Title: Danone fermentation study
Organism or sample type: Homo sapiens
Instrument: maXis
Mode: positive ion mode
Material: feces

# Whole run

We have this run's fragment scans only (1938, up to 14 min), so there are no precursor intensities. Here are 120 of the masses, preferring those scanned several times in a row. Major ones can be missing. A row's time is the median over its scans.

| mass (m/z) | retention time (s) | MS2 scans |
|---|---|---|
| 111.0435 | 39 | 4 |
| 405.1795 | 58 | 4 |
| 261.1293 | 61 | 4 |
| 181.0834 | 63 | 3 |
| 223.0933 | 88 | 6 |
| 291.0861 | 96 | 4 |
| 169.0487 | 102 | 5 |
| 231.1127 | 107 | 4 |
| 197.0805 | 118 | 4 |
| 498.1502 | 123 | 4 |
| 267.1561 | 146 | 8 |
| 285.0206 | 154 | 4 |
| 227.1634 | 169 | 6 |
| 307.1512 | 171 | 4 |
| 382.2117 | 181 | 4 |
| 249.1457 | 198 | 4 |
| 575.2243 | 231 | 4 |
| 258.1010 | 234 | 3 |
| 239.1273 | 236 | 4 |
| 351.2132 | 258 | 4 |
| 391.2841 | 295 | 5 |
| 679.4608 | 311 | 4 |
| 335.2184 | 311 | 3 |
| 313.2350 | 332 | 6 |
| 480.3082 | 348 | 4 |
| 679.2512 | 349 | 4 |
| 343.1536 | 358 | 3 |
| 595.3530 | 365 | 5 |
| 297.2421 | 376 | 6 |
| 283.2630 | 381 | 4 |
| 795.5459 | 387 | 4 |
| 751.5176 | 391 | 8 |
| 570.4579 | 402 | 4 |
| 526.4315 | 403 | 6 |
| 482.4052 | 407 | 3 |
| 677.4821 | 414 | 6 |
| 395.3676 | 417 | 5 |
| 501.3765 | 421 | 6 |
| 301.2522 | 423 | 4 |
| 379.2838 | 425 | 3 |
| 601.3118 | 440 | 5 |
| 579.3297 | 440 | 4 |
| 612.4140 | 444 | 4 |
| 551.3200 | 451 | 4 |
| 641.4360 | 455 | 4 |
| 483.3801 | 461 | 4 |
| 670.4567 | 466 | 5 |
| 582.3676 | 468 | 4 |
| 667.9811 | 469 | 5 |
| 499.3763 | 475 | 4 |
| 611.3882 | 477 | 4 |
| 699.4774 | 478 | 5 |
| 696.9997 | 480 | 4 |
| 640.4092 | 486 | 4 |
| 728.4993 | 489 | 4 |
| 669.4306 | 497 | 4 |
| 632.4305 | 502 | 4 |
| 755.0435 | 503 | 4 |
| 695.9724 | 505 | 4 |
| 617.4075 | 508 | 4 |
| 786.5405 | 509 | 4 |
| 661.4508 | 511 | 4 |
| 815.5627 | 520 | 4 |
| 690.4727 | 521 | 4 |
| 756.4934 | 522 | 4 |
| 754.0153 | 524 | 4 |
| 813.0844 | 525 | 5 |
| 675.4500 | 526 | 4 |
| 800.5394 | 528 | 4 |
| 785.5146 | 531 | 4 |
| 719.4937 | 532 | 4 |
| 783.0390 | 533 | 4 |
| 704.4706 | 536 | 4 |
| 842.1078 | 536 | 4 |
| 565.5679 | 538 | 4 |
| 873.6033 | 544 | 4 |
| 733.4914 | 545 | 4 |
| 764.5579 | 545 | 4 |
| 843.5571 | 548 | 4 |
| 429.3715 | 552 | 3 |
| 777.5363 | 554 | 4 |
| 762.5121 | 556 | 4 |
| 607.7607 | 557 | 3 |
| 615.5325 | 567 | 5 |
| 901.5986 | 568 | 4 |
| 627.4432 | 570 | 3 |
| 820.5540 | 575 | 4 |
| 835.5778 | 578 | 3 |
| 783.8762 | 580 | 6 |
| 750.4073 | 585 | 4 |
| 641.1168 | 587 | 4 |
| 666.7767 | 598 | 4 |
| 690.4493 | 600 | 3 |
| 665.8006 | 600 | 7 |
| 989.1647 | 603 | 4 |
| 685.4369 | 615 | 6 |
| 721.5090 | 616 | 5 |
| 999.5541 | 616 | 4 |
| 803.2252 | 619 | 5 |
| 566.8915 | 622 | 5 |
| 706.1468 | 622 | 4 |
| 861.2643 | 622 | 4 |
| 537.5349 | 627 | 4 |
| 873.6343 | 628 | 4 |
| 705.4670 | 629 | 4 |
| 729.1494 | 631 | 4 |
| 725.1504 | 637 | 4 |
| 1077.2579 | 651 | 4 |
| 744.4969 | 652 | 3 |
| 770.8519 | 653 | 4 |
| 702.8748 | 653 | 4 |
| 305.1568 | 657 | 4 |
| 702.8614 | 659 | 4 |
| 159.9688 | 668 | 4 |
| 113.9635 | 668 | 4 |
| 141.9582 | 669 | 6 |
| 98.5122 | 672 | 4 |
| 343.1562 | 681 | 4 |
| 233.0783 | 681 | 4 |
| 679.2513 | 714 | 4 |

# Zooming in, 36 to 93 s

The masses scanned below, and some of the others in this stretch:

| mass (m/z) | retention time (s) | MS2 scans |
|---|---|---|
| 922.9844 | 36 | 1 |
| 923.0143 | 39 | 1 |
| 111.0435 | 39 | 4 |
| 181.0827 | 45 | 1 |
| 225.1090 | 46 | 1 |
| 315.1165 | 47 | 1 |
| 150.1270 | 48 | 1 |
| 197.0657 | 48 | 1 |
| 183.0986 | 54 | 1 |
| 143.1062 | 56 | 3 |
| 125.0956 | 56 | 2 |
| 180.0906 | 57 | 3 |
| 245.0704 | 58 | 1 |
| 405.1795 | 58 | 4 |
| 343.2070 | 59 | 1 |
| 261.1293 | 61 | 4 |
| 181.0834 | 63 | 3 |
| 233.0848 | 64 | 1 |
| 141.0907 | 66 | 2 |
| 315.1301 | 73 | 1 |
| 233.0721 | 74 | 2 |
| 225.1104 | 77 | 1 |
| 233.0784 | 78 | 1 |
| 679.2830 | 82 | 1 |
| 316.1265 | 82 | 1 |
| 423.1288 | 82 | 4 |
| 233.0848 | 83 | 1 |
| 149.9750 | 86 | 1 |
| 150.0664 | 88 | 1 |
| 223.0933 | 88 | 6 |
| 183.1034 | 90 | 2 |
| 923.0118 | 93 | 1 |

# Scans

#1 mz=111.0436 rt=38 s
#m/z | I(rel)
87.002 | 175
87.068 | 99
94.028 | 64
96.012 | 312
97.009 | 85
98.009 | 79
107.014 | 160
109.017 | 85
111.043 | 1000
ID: Best ion formula, uncertain: C6H7O2+. This scan alone may not settle the call.

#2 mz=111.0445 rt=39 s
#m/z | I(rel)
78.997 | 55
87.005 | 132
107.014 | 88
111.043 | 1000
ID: Best ion formula, uncertain: C6H7O2+. This scan alone may not settle the call.

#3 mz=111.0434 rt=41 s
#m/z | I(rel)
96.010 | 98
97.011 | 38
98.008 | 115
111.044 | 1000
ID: Best ion formula, uncertain: C6H7O2+. This scan alone may not settle the call.

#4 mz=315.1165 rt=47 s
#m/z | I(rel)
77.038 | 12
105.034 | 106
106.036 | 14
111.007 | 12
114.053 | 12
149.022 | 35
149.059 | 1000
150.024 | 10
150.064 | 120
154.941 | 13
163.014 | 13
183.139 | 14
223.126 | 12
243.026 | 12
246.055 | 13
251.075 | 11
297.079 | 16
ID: Ranked ion formulas (unconfirmed): C11H20N2NaO7+ 0.22. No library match.

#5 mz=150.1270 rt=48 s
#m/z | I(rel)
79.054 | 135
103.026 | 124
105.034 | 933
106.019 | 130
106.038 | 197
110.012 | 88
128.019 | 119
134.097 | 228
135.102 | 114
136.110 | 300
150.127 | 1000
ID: Best ion formula, uncertain: C10H16N+. This scan alone may not settle the call.

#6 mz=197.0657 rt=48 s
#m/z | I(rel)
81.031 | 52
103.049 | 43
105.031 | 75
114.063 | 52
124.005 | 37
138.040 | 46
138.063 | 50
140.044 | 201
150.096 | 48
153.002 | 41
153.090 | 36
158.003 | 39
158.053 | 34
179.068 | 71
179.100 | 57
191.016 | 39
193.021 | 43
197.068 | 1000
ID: The ion is C7H9N4O3+. This scan alone may not settle the call.

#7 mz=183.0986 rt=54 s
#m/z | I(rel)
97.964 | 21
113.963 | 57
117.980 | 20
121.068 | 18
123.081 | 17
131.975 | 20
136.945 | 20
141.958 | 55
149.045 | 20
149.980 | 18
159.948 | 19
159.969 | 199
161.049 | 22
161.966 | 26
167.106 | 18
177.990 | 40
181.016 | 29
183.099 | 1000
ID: Reads as inorganic or metal-containing ion. This scan alone may not settle the call. Confidence 0.78.

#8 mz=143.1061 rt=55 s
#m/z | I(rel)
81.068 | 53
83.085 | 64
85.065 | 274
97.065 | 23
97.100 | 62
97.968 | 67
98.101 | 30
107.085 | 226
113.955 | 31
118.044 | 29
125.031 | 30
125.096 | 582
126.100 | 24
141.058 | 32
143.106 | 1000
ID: Likely formula C8H14O2 ([M+H]+, ion C8H15O2+). Confidence 0.77.
Fragment ions:
  83.085 = C6H11+
  85.065 = C5H9O+
  107.085 = C8H11+
  125.096 = C8H13O+
  143.106 = precursor

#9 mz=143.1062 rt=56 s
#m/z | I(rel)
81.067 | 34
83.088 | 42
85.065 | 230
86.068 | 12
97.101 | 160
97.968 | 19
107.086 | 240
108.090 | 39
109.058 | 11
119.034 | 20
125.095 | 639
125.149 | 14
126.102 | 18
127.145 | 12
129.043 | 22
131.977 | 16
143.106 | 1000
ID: Likely formula C8H14O2 ([M+H]+, ion C8H15O2+). Confidence 0.78.
Fragment ions:
  85.065 = C5H9O+
  97.101 = C7H13+
  107.086 = C8H11+
  125.095 = C8H13O+
  143.106 = precursor

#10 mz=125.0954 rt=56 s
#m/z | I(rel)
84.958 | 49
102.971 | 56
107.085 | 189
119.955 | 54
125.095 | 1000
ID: Likely formula C8H12O ([M+H]+, ion C8H13O+). This scan alone may not settle the call. Confidence 0.77.
Structure candidates for C8H12O [M+H]+, most likely first:
  6-Methyl-3,5-heptadien-2-one, CC(=O)C=CC=C(C)C (14%)
  1-(5-methylcyclopenten-1-yl)ethanone, CC(=O)C1=CCCC1C (5%)
  Bicyclo[2,2,2]oct-5-en-2-ol, OC1CC2C=CC1CC2 (3%)
  not listed (78%)
Fragment ions:
  107.085 = C8H11+
  125.095 = precursor

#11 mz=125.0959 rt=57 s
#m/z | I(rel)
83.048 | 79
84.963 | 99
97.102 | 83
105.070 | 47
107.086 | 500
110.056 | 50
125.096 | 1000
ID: Likely formula C8H12O ([M+H]+, ion C8H13O+). Confidence 0.74.
Structure candidates for C8H12O [M+H]+, most likely first:
  2,3-Dimethyl-2-cyclohexen-1-one, CC1=C(C)C(=O)CCC1 (29%)
  3,4,4-Trimethyl-2-cyclopenten-1-one, CC1=CC(=O)CC1(C)C (9%)
  3,5,5-trimethyl-2-cyclopenten-1-one, CC1=CC(=O)C(C)(C)C1 (7%)
  not listed (55%)
Fragment ions:
  83.048 = C5H7O+
  97.102 = C7H13+
  107.086 = C8H11+
  125.096 = precursor

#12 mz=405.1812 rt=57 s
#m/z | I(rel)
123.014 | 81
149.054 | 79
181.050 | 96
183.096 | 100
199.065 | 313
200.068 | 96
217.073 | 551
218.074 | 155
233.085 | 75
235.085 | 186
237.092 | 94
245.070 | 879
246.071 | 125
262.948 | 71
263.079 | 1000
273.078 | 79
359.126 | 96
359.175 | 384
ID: Best ion formula, uncertain: C24H25N2O4+. This scan alone may not settle the call. Confidence 0.81.
Fragment ions:
  181.050 = C9H9O4+
  217.073 = C12H11NO3+•
  235.085 = C15H11N2O+
  237.092 = C16H13O2+
  245.070 = C16H9N2O+
  359.126 = C23H19O4+
  359.175 = C23H23N2O2+

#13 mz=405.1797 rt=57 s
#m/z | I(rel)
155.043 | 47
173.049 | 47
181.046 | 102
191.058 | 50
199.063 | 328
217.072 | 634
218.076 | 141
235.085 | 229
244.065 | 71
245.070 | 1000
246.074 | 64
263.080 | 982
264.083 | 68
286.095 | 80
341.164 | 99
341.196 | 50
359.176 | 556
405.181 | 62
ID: Best ion formula, uncertain: C24H25N2O4+. This scan alone may not settle the call. Confidence 0.80.
Fragment ions:
  199.063 = C12H9NO2+•
  217.072 = C12H11NO3+•
  235.085 = C15H11N2O+
  245.070 = C16H9N2O+
  263.080 = C16H11N2O2+
  341.164 = C23H21N2O+
  359.176 = C23H23N2O2+
  405.181 = precursor

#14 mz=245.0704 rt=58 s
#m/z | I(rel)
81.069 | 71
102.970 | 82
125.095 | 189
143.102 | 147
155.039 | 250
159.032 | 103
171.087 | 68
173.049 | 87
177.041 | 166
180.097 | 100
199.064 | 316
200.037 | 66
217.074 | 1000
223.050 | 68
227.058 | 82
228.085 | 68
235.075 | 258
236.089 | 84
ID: Reads as metal adduct ion. This scan alone may not settle the call. Confidence 0.79.

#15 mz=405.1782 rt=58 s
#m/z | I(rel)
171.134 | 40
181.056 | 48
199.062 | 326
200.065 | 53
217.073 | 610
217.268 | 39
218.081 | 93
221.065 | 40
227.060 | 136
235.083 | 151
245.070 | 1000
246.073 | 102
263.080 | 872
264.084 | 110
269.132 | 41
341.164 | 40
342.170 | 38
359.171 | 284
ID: Best ion formula, uncertain: C24H25N2O4+. This scan alone may not settle the call. Confidence 0.65.
Fragment ions:
  199.062 = C12H9NO2+•
  217.073 = C12H11NO3+•
  218.081 = C12H12NO3+
  235.083 = C12H13NO4+•
  245.070 = C16H9N2O+
  263.080 = C16H11N2O2+
  269.132 = C21H17+

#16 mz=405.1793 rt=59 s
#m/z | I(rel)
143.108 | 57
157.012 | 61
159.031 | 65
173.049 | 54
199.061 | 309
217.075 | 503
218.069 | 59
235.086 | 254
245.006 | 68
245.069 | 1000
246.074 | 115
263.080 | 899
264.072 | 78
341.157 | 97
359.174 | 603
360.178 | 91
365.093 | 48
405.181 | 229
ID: Best ion formula, uncertain: C24H25N2O4+. This scan alone may not settle the call. Confidence 0.79.
Fragment ions:
  199.061 = C12H9NO2+•
  217.075 = C15H9N2+
  235.086 = C15H11N2O+
  245.069 = C13H11NO4+•
  263.080 = C16H11N2O2+
  359.174 = C23H23N2O2+
  405.181 = precursor

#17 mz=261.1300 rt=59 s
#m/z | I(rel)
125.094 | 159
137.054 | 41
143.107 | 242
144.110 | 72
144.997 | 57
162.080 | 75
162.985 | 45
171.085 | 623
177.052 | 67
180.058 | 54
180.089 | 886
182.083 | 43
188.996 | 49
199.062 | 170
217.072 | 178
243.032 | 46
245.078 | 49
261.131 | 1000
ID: Best ion formula, uncertain: C10H22NaO6+. This ion alone may not settle the call.

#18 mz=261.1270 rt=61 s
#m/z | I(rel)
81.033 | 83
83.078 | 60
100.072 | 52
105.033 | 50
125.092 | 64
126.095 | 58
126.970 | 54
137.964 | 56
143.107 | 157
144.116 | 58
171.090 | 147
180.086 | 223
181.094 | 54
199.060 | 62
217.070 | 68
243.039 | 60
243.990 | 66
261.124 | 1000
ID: By mass alone: 143.107 C8H15O2+. No formula scored well. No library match.

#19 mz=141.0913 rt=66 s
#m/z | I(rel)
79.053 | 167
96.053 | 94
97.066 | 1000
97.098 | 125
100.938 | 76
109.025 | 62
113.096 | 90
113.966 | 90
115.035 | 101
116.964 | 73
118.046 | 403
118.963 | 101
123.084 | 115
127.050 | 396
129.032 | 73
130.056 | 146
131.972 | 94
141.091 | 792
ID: The ion is C8H13O2+. This scan alone may not settle the call.

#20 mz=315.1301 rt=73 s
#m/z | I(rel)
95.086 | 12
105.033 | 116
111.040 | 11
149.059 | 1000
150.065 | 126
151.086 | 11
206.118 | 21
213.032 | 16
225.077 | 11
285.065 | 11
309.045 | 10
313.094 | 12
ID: Ranked ion formulas (unconfirmed): C12H19N4O6+ 0.29. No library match.

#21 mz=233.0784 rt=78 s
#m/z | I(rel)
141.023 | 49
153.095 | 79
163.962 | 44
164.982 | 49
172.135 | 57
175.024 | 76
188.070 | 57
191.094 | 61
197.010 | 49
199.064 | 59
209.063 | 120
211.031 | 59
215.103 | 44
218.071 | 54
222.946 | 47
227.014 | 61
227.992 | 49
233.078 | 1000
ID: Best ion formula, uncertain: C11H14NaO4+. This scan alone may not settle the call.

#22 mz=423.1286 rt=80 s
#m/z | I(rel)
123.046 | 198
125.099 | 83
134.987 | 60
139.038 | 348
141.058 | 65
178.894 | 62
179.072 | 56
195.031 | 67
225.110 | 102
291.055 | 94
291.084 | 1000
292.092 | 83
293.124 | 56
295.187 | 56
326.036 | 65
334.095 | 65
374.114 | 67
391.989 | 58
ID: [M+H]+ of C20H22O10; a weak lead is Oc1ccc(C2Oc3cc(OC4OCC(O)C(O)C4O)cc(O)c3CC2O)cc1O or something close to it. Confidence 0.62.
Structure candidates for C20H22O10 [M+H]+, most likely first:
  Oc1ccc(C2Oc3cc(OC4OCC(O)C(O)C4O)cc(O)c3CC2O)cc1O (22%)
  OCC1OC(Oc2cc(O)c3c(c2)OC(c2ccc(O)c(O)c2)C(O)C3)C(O)C1O (11%)
  not listed (67%)
Fragment ions:
  291.084 = C15H15O6+

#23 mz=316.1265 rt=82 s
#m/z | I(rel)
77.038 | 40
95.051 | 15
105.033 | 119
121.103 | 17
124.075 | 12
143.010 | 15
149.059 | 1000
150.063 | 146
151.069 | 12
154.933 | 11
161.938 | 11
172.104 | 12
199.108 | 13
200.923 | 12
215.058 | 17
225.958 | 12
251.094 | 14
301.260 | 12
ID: [M+H]+ of C18H18O5; best candidate, uncertain: Diethylene glycol dibenzoate, O=C(OCCOCCOC(=O)c1ccccc1)c1ccccc1. The selected precursor is its M+1 isotope peak. Confidence 0.65.

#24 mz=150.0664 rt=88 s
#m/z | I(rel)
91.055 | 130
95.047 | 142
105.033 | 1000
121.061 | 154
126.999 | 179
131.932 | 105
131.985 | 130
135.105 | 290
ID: The ion is C7H8N3O+. This scan alone may not settle the call.

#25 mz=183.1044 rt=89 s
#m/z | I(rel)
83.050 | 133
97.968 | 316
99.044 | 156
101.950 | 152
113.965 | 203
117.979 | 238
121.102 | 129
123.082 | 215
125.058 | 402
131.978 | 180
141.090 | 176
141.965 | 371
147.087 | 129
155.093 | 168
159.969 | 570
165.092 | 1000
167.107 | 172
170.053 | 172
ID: Reads as inorganic or metal-containing ion. This scan alone may not settle the call. Confidence 0.70.

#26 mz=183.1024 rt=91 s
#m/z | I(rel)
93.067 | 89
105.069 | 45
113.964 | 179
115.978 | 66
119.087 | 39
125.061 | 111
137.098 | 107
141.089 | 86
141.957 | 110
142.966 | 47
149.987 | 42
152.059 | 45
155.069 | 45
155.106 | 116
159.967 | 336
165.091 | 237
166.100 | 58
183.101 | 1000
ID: The ion is C10H15O3+. This scan alone may not settle the call.

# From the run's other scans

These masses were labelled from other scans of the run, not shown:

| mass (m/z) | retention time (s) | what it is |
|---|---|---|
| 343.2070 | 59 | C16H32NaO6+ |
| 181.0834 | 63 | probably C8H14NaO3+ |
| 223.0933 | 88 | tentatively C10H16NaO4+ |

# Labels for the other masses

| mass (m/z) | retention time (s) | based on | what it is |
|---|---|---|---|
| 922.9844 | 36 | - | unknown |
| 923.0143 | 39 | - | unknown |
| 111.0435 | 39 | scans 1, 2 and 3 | tentatively C6H7O2+ |
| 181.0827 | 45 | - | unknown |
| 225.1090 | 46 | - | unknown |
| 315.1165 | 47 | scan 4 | unknown |
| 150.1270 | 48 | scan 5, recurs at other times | tentatively C10H16N+ (perhaps background, or a peak's tail) |
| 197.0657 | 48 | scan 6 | probably C7H9N4O3+ |
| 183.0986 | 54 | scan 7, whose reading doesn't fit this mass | unknown |
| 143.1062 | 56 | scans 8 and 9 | probably C8H14O2 [M+H]+ |
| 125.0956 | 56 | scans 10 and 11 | probably C8H12O [M+H]+ |
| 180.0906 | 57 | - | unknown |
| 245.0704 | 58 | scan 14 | probably a metal adduct ion |
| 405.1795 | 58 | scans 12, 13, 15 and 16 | tentatively C24H25N2O4+ |
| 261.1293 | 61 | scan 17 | tentatively C10H22NaO6+ |
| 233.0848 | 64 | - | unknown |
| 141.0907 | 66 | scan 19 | probably C8H13O2+ |
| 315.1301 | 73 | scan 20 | unknown |
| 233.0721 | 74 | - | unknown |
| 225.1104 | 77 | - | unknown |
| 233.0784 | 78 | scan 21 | tentatively C11H14NaO4+ |
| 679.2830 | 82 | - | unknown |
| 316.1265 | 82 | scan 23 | perhaps an isotope peak of C18H19O5+ |
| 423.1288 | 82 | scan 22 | tentatively Oc1ccc(C2Oc3cc(OC4OCC(O)C(O)C4O)cc(O)c3CC2O)cc1O or an isomer, C20H22O10 [M+H]+ |
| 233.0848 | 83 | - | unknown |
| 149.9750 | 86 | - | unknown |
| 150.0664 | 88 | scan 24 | probably C7H8N3O+ |
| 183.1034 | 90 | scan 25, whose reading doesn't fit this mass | unknown |
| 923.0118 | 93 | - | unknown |